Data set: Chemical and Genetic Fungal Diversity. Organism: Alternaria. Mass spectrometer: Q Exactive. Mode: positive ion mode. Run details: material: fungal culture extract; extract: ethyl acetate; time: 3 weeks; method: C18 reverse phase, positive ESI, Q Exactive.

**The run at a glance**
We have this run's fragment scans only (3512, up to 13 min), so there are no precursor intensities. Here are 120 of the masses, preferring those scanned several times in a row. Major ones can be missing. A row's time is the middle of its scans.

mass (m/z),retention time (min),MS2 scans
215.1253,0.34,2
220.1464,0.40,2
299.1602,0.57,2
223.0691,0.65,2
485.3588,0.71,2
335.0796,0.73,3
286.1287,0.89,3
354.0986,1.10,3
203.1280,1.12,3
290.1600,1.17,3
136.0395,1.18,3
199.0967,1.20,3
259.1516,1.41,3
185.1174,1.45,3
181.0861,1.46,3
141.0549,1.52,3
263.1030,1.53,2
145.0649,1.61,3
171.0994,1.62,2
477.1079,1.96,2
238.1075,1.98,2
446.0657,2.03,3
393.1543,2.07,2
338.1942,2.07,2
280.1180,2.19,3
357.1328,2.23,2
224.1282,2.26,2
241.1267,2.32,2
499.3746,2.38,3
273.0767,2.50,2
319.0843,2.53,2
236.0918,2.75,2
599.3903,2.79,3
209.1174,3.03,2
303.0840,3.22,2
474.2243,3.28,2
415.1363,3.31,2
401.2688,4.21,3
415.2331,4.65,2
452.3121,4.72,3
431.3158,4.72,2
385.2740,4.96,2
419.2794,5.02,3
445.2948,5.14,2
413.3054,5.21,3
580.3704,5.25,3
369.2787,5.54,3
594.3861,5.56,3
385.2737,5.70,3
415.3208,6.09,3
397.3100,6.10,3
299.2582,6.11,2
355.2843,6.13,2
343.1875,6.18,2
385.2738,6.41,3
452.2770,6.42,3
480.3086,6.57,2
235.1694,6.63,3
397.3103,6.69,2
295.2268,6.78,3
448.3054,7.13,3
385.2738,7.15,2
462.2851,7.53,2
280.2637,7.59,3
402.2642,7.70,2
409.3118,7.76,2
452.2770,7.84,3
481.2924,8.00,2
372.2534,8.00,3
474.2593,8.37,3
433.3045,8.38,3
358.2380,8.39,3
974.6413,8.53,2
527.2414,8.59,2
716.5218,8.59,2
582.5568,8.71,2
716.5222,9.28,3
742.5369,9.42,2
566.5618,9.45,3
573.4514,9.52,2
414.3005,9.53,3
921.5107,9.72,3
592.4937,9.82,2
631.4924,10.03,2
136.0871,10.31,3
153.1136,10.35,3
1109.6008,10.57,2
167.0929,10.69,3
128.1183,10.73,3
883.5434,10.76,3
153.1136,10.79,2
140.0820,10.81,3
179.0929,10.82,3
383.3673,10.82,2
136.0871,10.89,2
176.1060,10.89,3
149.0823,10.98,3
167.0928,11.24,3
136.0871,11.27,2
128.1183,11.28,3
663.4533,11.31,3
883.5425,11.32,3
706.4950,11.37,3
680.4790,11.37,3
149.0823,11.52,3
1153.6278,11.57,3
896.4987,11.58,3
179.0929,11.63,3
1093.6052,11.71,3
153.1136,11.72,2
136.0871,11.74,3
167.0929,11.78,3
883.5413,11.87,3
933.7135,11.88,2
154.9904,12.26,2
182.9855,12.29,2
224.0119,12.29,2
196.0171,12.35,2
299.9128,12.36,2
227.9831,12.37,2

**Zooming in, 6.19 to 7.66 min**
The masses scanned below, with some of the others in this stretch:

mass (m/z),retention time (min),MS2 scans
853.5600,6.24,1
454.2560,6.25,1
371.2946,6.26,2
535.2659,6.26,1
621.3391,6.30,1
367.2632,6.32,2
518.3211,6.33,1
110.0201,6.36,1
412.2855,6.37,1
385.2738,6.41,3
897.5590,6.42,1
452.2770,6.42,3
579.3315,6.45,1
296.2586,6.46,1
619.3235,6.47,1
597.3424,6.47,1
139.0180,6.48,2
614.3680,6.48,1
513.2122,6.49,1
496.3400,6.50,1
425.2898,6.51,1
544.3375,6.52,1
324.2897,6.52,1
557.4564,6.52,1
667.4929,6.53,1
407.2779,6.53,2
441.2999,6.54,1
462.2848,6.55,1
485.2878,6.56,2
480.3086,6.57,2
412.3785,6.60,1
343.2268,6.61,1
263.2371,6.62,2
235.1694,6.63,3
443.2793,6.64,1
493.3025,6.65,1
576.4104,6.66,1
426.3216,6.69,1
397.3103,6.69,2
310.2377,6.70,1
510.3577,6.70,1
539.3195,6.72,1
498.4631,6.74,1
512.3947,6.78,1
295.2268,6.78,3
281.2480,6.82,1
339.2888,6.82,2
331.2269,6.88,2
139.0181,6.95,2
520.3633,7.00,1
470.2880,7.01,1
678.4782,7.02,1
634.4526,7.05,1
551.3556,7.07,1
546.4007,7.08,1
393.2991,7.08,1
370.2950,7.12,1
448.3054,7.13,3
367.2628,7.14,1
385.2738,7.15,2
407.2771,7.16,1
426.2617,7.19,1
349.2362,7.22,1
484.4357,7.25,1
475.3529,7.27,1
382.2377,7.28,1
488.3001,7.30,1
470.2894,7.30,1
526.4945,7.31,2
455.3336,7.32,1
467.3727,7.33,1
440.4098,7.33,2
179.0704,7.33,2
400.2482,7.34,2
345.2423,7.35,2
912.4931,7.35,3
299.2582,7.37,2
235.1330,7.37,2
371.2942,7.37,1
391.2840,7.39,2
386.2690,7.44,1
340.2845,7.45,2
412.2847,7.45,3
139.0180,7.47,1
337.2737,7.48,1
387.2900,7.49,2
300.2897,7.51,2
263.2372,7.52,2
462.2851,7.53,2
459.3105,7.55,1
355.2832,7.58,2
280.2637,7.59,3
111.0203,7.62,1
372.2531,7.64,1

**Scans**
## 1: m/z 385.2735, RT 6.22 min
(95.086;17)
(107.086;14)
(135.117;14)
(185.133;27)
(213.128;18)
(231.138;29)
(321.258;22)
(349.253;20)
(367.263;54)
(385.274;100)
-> The ion is C25H37O3+.
Peaks: 95.086 = C7H11+ | 107.086 = C8H11+ | 135.117 = C10H15+ | 185.133 = C14H17+ | 213.128 = C15H17O+ | 231.138 = C15H19O2+ | 321.258 = C24H33+ | 349.253 = C25H33O+ | 367.263 = C25H35O2+ | 385.274 = C25H37O3+ (precursor)

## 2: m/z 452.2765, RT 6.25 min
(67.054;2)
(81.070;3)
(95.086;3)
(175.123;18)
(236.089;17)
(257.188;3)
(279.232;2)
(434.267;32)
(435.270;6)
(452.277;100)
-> [M+Na]+ of C26H39NO4; probably Antibiotic PF 1052, CCC(C)C1C(=O)C(=C(O)C2C3C(C)CC(C)CC3C=CC2C2(C)OC2C)C(=O)N1C or a near isomer.
Ranked candidates for C26H39NO4 [M+Na]+: Antibiotic PF 1052, CCC(C)C1C(=O)C(=C(O)C2C3C(C)CC(C)CC3C=CC2C2(C)OC2C)C(=O)N1C, p=0.43 | CC1=CC2CC(C)CC(C)C2C(C(=O)C2=C(O)C(C(C)C)N(C)C2=O)C1C1(C)OC1C, p=0.05 | Trichobotrysin A, CCC(C)C1C(=O)C(=C(O)C2C3C(C)CCCC3C=C(C)C2C2(C)OC2C)C(=O)N1C, p=0.03 | none of these, p=0.49
Peaks: 67.054 = C5H7+ | 81.070 = C6H9+ | 95.086 = C7H11+ | 236.089 = C10H15NNaO4+ | 257.188 = C16H26NaO+ | 279.232 = C18H31O2+ | 434.267 = C26H37NNaO3+ | 452.277 = C26H39NNaO4+ (precursor)

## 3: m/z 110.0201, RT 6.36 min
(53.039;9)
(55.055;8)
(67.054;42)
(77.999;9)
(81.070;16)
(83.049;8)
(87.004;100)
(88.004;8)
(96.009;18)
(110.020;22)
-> Reads as inorganic or metal-containing ion. A better scan would help confirm this.

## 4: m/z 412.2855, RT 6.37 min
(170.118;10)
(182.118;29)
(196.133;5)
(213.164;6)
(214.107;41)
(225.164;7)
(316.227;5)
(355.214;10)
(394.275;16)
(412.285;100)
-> The ion is C26H38NO3+. Likely class: Prenol lipids.
Peaks: 170.118 = C9H16NO2+ | 182.118 = C10H16NO2+ | 196.133 = C11H18NO2+ | 213.164 = C16H21+ | 225.164 = C17H21+ | 316.227 = C20H30NO2+ | 355.214 = C22H29NO3+• | 394.275 = C26H36NO2+ | 412.285 = C26H38NO3+ (precursor)

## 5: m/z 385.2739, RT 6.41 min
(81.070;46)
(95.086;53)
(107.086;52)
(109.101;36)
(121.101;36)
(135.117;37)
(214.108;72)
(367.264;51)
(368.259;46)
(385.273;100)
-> The ion is C25H37O3+.
Peaks: 81.070 = C6H9+ | 95.086 = C7H11+ | 107.086 = C8H11+ | 109.101 = C8H13+ | 121.101 = C9H13+ | 135.117 = C10H15+ | 367.264 = C25H35O2+ | 385.273 = C25H37O3+ (precursor)

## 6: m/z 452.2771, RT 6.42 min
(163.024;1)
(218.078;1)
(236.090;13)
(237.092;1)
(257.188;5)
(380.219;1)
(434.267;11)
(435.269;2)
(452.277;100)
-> [M+Na]+ of C26H39NO4; a weak lead is Antibiotic PF 1052, CCC(C)C1C(=O)C(=C(O)C2C3C(C)CC(C)CC3C=CC2C2(C)OC2C)C(=O)N1C or something close to it. Likely class: Pyrrolidines.
Peaks: 218.078 = C10H13NNaO3+ | 236.090 = C10H15NNaO4+ | 257.188 = C16H26NaO+ | 380.219 = C22H31NNaO3+ | 434.267 = C26H37NNaO3+ | 452.277 = C26H39NNaO4+ (precursor)

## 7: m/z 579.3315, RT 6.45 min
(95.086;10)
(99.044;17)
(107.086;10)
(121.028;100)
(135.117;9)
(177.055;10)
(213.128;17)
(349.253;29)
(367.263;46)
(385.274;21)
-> Ion formula probably C35H47O7+.
Peaks: 95.086 = C7H11+ | 99.044 = C5H7O2+ | 107.086 = C8H11+ | 121.028 = C7H5O2+ | 135.117 = C10H15+ | 177.055 = C10H9O3+ | 213.128 = C15H17O+ | 349.253 = C25H33O+ | 367.263 = C25H35O2+ | 385.274 = C25H37O3+

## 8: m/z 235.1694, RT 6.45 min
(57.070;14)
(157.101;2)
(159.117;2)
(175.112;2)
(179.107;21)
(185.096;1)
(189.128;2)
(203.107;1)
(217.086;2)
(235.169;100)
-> Likely 3,5-Ditert-butyl-4-hydroxybenzaldehyde, CC(C)(C)c1cc(C=O)cc(C(C)(C)C)c1O (C15H22O2, [M+H]+).
Ranked candidates for C15H22O2 [M+H]+: 3,5-Ditert-butyl-4-hydroxybenzaldehyde, CC(C)(C)c1cc(C=O)cc(C(C)(C)C)c1O, p=0.83 | 3,5-Di-tert-butylsalicylaldehyde, CC(C)(C)c1cc(C=O)c(O)c(C(C)(C)C)c1, p=0.06 | none of these, p=0.11
Peaks: 57.070 = C4H9+ (*C(C)(C)C) | 157.101 = C12H13+ | 159.117 = C12H15+ | 175.112 = C12H15O+ | 179.107 = C11H15O2+ (*c1cc(C=O)cc(C(C)(C)C)c1O) | 189.128 = C13H17O+ | 235.169 = C15H23O2+ (precursor)

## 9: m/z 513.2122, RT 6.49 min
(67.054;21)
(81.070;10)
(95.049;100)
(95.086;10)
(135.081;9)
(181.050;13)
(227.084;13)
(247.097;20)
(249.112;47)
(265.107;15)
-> The ion is C28H33O9+.
Peaks: 67.054 = C5H7+ | 81.070 = C6H9+ | 95.049 = C6H7O+ | 95.086 = C7H11+ | 135.081 = C9H11O+ | 181.050 = C9H9O4+ | 247.097 = C14H15O4+ | 249.112 = C14H17O4+ | 265.107 = C14H17O5+

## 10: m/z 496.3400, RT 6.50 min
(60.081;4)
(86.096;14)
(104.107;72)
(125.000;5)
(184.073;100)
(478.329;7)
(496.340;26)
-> lysophosphatidylcholine; LPC 16:0; C24H50NO7P; [M+H]+. Branching and the place of the chain on the backbone are not determined.
Peaks: 60.081 = C3H10N+ | 86.096 = C5H12N+ | 104.107 = C5H14NO+ | 125.000 = C2H6O4P+ | 184.073 = C5H15NO4P+ | 478.329 = C24H49NO6P+ | 496.340 = C24H51NO7P+ (precursor)

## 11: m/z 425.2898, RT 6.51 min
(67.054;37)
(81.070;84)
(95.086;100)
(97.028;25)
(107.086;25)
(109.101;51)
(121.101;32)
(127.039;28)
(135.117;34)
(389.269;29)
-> Ion formula probably C24H41O6+.
Peaks: 67.054 = C5H7+ | 81.070 = C6H9+ | 95.086 = C7H11+ | 97.028 = C5H5O2+ | 107.086 = C8H11+ | 109.101 = C8H13+ | 121.101 = C9H13+ | 127.039 = C6H7O3+ | 135.117 = C10H15+ | 389.269 = C24H37O4+

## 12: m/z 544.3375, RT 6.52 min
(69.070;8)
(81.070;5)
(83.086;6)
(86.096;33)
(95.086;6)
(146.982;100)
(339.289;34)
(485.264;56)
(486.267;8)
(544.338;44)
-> Lipid LPC 18:1 (C26H52NO7P, [M+Na]+); chains and positions are not fixed.
Peaks: 69.070 = C5H9+ | 81.070 = C6H9+ | 83.086 = C6H11+ | 86.096 = C5H12N+ | 95.086 = C7H11+ | 146.982 = C2H5NaO4P+ | 339.289 = C21H39O3+ | 485.264 = C23H43NaO7P+ | 544.338 = C26H52NNaO7P+ (precursor)

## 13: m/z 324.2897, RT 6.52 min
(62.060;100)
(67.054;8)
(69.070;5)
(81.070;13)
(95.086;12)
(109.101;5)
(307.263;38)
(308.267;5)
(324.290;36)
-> Lipid NAE 18:2 (C20H37NO2, [M+H]+); chains and positions are not fixed.
Peaks: 62.060 = C2H8NO+ | 67.054 = C5H7+ | 69.070 = C5H9+ | 81.070 = C6H9+ | 95.086 = C7H11+ | 109.101 = C8H13+ | 307.263 = C20H35O2+ | 324.290 = C20H38NO2+ (precursor)

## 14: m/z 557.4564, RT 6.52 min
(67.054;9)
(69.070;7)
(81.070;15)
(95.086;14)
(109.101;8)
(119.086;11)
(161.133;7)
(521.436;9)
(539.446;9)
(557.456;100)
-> Precursor ion composition C36H61O4+; no structure assigned.
Peaks: 67.054 = C5H7+ | 69.070 = C5H9+ | 81.070 = C6H9+ | 95.086 = C7H11+ | 109.101 = C8H13+ | 119.086 = C9H11+ | 161.133 = C12H17+ | 521.436 = C36H57O2+ | 539.446 = C36H59O3+ | 557.456 = C36H61O4+ (precursor)

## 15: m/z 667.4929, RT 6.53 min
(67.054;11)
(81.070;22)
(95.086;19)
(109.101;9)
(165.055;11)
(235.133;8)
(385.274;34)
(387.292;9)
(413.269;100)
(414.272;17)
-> Formula only (level 4): C42H66O6, [M+H]+.
Peaks: 67.054 = C5H7+ | 81.070 = C6H9+ | 95.086 = C7H11+ | 109.101 = C8H13+ | 165.055 = C9H9O3+ | 235.133 = C14H19O3+ | 385.274 = C25H37O3+ | 413.269 = C26H37O4+

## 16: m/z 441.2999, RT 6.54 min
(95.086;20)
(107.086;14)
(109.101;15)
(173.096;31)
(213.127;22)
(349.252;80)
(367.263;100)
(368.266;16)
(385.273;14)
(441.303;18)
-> The ion is C28H41O4+.
Peaks: 95.086 = C7H11+ | 107.086 = C8H11+ | 109.101 = C8H13+ | 173.096 = C12H13O+ | 213.127 = C15H17O+ | 349.252 = C25H33O+ | 367.263 = C25H35O2+ | 385.273 = C25H37O3+ | 441.303 = C28H41O4+ (precursor)

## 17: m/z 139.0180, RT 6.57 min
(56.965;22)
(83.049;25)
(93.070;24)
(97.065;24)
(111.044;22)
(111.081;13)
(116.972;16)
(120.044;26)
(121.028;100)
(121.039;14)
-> Likely calcium adduct ion: CaC4H7N2O+. A better scan would help confirm this.

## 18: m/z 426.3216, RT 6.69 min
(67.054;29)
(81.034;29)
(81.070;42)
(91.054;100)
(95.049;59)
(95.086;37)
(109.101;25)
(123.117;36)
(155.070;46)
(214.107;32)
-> The ion is C24H44NO5+.
Peaks: 67.054 = C5H7+ | 81.034 = C5H5O+ | 81.070 = C6H9+ | 91.054 = C7H7+ | 95.049 = C6H7O+ | 95.086 = C7H11+ | 109.101 = C8H13+ | 123.117 = C9H15+ | 155.070 = C8H11O3+ | 214.107 = C10H16NO4+

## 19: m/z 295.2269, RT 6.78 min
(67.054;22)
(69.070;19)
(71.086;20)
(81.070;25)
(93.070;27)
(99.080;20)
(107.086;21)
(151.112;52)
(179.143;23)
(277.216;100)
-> A weak lead: FA 18:3;O, C18H30O3, [M+H]+.
Peaks: 67.054 = C5H7+ | 69.070 = C5H9+ | 71.086 = C5H11+ | 81.070 = C6H9+ | 93.070 = C7H9+ | 99.080 = C6H11O+ | 107.086 = C8H11+ | 151.112 = C10H15O+ | 179.143 = C12H19O+ | 277.216 = C18H29O2+

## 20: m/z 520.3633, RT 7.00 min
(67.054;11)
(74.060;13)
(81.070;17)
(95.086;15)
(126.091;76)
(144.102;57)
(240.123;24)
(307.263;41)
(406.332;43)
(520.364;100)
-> The ion is C30H50NO6+.
Peaks: 67.054 = C5H7+ | 74.060 = C3H8NO+ | 81.070 = C6H9+ | 95.086 = C7H11+ | 126.091 = C7H12NO+ | 144.102 = C7H14NO2+ | 240.123 = C12H18NO4+ | 307.263 = C20H35O2+ | 406.332 = C25H44NO3+ | 520.364 = C30H50NO6+ (precursor)

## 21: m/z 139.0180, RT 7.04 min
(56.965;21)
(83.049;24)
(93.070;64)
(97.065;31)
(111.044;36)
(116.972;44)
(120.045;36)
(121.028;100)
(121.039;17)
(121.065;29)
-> Unassigned.

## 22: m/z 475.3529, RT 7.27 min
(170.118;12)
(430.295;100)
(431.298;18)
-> Ion formula probably C28H47N2O4+.
Peaks: 170.118 = C9H16NO2+ | 430.295 = C26H40NO4+

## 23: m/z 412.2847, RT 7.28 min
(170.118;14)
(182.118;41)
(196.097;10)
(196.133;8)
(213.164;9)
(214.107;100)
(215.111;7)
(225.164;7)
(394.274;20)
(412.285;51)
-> The ion is C26H38NO3+.

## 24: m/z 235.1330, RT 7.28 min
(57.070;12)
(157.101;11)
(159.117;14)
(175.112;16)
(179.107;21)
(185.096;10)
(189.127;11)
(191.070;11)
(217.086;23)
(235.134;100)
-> Ion C14H19O3+, likely [M+H]+ of C14H18O3; structure open. Likely class: Pyrans.
Ranked candidates for C14H18O3 [M+H]+: Phomenin B, CC=C(C)C=C(C)c1cc(OC)c(C)c(=O)o1, p=0.28 | CC=C(C)C=C(C)c1oc(=O)cc(OC)c1C, p=0.14 | CCC=C(C)C=Cc1cc(OC)c(C)c(=O)o1, p=0.04 | none of these, p=0.54
Peaks: 57.070 = C4H9+ | 157.101 = C12H13+ | 159.117 = C12H15+ | 175.112 = C12H15O+ | 179.107 = C11H15O2+ | 185.096 = C13H13O+ | 189.127 = C13H17O+ | 191.070 = C11H11O3+ | 235.134 = C14H19O3+ (precursor)

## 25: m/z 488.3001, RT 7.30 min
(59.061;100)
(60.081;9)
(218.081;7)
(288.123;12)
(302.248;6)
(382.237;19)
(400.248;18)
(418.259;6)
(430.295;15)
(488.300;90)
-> Ion formula probably C28H42NO6+. This ion alone may not settle the call.

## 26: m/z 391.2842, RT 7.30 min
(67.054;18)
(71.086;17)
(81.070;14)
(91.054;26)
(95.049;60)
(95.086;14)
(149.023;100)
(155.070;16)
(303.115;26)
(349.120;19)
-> Ion C24H39O4+, likely [M+H]+ of C24H38O4; structure open.
Ranked candidates: CC(=O)OC=CC(=COC(C)=O)CCC=C(C)CCCC(C)CCC=C(C)C as [M+H]+ (in silico), p=0.07 | Butaprost, CCCC1(C(O)CC=CC2C(O)CC(=O)C2CCCCCCC(=O)OC)CCC1 as [M+H-H2O]+, p=0.04 | CCCCCCC=CC1C=CC(CCC)C1CC=C=CCC(O)(O)C(=O)OC as [M+H]+, p=0.03 | none of these, p=0.86
Peaks: 67.054 = C5H7+ | 71.086 = C5H11+ | 81.070 = C6H9+ | 91.054 = C7H7+ | 95.049 = C6H7O+ | 95.086 = C7H11+ | 149.023 = C8H5O3+ | 155.070 = C8H11O3+

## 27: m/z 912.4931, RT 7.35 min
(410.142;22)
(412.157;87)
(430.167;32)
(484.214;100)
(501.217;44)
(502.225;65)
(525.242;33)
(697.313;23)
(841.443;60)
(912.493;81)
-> Not annotated.

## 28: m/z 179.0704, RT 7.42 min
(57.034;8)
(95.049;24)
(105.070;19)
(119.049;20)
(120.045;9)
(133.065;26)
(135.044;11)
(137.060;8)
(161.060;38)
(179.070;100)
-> Ion C10H11O3+, likely [M+H]+ of C10H10O3; structure open.
Peaks: 57.034 = C3H5O+ | 95.049 = C6H7O+ | 105.070 = C8H9+ | 119.049 = C8H7O+ | 133.065 = C9H9O+ | 135.044 = C8H7O2+ | 137.060 = C8H9O2+ | 161.060 = C10H9O2+ | 179.070 = C10H11O3+ (precursor)

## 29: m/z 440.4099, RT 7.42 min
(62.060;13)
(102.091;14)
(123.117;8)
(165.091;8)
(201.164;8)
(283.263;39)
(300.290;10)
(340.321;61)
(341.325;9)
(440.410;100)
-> Ion C27H54NO3+, likely [M+H]+ of C27H53NO3; structure open.
Ranked candidates for C27H53NO3 [M+H]+: CCCCCCCCCCCCCCCC(=O)OCCN1C(C)(C)CC(O)CC1(C)C (in silico), p=0.20 | none of these, p=0.80
Peaks: 62.060 = C2H8NO+ | 102.091 = C5H12NO+ | 123.117 = C9H15+ | 165.091 = C10H13O2+ | 201.164 = C15H21+ | 283.263 = C18H35O2+ | 300.290 = C18H38NO2+ | 340.321 = C21H42NO2+ | 440.410 = C27H54NO3+ (precursor)

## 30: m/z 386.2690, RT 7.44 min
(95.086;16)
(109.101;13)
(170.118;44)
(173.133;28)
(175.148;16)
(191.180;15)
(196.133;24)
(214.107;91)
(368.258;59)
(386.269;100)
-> Ion C24H36NO3+, likely [M+H]+ of C24H35NO3; structure open.
Peaks: 95.086 = C7H11+ | 109.101 = C8H13+ | 170.118 = C9H16NO2+ | 173.133 = C13H17+ | 175.148 = C13H19+ | 191.180 = C14H23+ | 196.133 = C11H18NO2+ | 368.258 = C24H34NO2+ | 386.269 = C24H36NO3+ (precursor)

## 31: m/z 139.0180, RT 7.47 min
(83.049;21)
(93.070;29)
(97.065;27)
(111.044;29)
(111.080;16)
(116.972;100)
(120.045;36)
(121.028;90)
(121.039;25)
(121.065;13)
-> No annotation.

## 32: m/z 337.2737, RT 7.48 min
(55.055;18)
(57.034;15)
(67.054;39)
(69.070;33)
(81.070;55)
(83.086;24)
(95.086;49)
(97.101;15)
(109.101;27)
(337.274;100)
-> The ion is C21H37O3+.
Peaks: 55.055 = C4H7+ | 57.034 = C3H5O+ | 67.054 = C5H7+ | 69.070 = C5H9+ | 81.070 = C6H9+ | 83.086 = C6H11+ | 95.086 = C7H11+ | 97.101 = C7H13+ | 109.101 = C8H13+ | 337.274 = C21H37O3+ (precursor)

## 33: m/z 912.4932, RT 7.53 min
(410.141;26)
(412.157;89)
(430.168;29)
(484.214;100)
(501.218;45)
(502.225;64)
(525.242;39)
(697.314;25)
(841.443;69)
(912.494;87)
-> Unassigned.

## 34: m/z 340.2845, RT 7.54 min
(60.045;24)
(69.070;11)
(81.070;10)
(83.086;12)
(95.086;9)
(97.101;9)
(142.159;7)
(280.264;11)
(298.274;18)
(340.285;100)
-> The ion is C20H38NO3+.
Peaks: 60.045 = C2H6NO+ | 69.070 = C5H9+ | 81.070 = C6H9+ | 83.086 = C6H11+ | 95.086 = C7H11+ | 97.101 = C7H13+ | 142.159 = C9H20N+ | 280.264 = C18H34NO+ | 298.274 = C18H36NO2+ | 340.285 = C20H38NO3+ (precursor)

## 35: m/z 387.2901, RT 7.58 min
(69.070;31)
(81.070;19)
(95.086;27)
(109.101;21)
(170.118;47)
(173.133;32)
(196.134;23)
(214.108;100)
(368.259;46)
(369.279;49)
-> Ion C25H39O3+, likely [M+H]+ of C25H38O3; structure open.
Ranked candidates for C25H38O3 [M+H]+: 6-epi-ophiobolin C, CC(C)=CCCC(C)C1CCC2(C)CC3C(C(=O)CC3(C)O)C(C=O)=CCC12, p=0.11 | none of these, p=0.89
Peaks: 69.070 = C5H9+ | 81.070 = C6H9+ | 95.086 = C7H11+ | 109.101 = C8H13+ | 173.133 = C13H17+ | 369.279 = C25H37O2+

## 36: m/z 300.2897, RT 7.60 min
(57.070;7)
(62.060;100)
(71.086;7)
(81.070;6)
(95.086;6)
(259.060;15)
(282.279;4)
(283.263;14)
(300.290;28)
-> [M+H]+ of Palmitoylethanolamide (C18H37NO2); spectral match. CCCCCCCCCCCCCCCC(=O)NCCO Chain, branch and double-bond positions are not determined.
Peaks: 57.070 = C4H9+ | 62.060 = C2H8NO+ | 71.086 = C5H11+ | 81.070 = C6H9+ | 95.086 = C7H11+ | 282.279 = C18H36NO+ | 283.263 = C18H35O2+ | 300.290 = C18H38NO2+ (precursor)

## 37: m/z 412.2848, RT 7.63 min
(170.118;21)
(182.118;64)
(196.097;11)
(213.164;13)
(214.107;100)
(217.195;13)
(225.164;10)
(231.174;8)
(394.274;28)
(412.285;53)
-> The ion is C26H38NO3+. Likely class: Prenol lipids.
Peaks: 170.118 = C9H16NO2+ | 182.118 = C10H16NO2+ | 196.097 = C10H14NO3+ | 213.164 = C16H21+ | 217.195 = C16H25+ | 225.164 = C17H21+ | 231.174 = C16H23O+ | 394.274 = C26H36NO2+ | 412.285 = C26H38NO3+ (precursor)

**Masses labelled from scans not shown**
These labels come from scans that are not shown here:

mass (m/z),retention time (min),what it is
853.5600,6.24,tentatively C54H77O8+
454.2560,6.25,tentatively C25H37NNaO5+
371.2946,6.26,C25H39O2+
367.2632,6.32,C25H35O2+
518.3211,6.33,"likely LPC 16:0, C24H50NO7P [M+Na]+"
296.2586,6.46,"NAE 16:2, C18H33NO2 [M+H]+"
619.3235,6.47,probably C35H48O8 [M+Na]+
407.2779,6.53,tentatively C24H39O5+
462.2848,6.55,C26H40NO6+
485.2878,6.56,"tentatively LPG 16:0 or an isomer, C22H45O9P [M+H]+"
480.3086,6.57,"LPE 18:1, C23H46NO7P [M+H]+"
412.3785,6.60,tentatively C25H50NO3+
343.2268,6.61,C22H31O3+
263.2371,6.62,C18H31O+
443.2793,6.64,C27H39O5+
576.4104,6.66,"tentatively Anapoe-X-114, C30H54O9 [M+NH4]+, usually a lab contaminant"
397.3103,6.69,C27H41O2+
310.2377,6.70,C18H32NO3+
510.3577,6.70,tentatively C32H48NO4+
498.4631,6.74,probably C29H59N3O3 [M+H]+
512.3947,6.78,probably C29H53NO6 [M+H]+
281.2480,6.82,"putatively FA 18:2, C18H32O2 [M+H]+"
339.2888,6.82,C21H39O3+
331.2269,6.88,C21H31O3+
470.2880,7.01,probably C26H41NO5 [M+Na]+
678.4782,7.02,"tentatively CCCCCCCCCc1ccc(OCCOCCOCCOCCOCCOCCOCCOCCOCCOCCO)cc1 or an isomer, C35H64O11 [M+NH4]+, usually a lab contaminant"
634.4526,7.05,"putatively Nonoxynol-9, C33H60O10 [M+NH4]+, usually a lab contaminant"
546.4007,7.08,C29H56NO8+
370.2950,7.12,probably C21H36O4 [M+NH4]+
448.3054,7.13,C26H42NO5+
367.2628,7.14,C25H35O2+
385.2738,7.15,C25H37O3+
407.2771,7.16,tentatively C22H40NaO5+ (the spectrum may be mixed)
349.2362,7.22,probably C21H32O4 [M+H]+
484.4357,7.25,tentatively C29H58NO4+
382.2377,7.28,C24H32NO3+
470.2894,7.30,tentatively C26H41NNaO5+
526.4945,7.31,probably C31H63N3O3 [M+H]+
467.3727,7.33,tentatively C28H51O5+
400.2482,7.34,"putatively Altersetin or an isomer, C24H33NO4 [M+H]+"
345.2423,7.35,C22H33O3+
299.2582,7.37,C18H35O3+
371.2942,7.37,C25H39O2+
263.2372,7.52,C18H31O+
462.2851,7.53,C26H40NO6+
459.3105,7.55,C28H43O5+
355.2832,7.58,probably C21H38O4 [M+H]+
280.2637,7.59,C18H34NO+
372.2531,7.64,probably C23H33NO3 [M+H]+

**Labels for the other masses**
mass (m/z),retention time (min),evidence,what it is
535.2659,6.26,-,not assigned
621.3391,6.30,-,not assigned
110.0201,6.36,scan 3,probably an inorganic or metal-containing ion
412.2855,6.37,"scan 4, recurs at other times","C26H38NO3+ (perhaps background, or a peak's tail)"
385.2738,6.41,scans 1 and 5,C25H37O3+
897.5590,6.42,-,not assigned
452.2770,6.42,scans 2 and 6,"likely Antibiotic PF 1052 or an isomer, C26H39NO4 [M+Na]+"
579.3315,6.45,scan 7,tentatively C35H47O7+
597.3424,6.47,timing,probably [M+H]+ of the molecule that gives 619.3235 (C35H48O8)
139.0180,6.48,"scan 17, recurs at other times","probably a calcium adduct ion (perhaps background, or a peak's tail)"
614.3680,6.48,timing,probably [M+NH4]+ of the molecule that gives 619.3235 (C35H48O8)
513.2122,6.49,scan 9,C28H33O9+
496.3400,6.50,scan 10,"LPC 16:0, C24H50NO7P [M+H]+"
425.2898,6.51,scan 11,tentatively C24H41O6+
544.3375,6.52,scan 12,"LPC 18:1, C26H52NO7P [M+Na]+"
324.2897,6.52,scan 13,"NAE 18:2, C20H37NO2 [M+H]+"
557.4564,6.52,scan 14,C36H61O4+
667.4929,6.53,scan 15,probably C42H66O6 [M+H]+
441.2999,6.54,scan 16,C28H41O4+
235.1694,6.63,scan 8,"likely 3,5-Ditert-butyl-4-hydroxybenzaldehyde, C15H22O2 [M+H]+, usually a lab contaminant"
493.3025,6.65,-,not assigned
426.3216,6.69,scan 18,C24H44NO5+
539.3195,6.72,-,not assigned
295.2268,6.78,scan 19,"tentatively FA 18:3;O, C18H30O3 [M+H]+"
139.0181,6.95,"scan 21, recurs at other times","not assigned (perhaps background, or a peak's tail)"
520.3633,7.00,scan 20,C30H50NO6+
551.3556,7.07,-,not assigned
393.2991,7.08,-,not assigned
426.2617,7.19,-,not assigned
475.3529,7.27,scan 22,tentatively C28H47N2O4+
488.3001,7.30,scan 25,tentatively C28H42NO6+
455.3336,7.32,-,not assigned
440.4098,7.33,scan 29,probably C27H53NO3 [M+H]+
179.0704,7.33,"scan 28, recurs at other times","probably C10H10O3 [M+H]+ (perhaps background, or a peak's tail)"
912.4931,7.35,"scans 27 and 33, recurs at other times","not assigned (perhaps background, or a peak's tail)"
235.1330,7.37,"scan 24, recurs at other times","probably C14H18O3 [M+H]+ (perhaps background, or a peak's tail)"
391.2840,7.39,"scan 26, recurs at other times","probably C24H38O4 [M+H]+ (perhaps background, or a peak's tail)"
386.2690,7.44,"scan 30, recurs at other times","probably C24H35NO3 [M+H]+ (perhaps background, or a peak's tail)"
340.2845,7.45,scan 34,C20H38NO3+
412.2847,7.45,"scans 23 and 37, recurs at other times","probably C26H38NO3+ (perhaps background, or a peak's tail)"
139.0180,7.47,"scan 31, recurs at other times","not assigned (perhaps background, or a peak's tail)"
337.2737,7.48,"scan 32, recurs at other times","C21H37O3+ (perhaps background, or a peak's tail)"
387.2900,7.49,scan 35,probably C25H38O3 [M+H]+
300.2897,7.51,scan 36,"putatively Palmitoylethanolamide or an isomer, C18H37NO2 [M+H]+"
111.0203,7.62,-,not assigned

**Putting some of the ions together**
- At 6.47 min, 3 masses probably come from one molecule, C35H48O8: 619.3235 [M+Na]+, 597.3424 [M+H]+ and 614.3680 [M+NH4]+.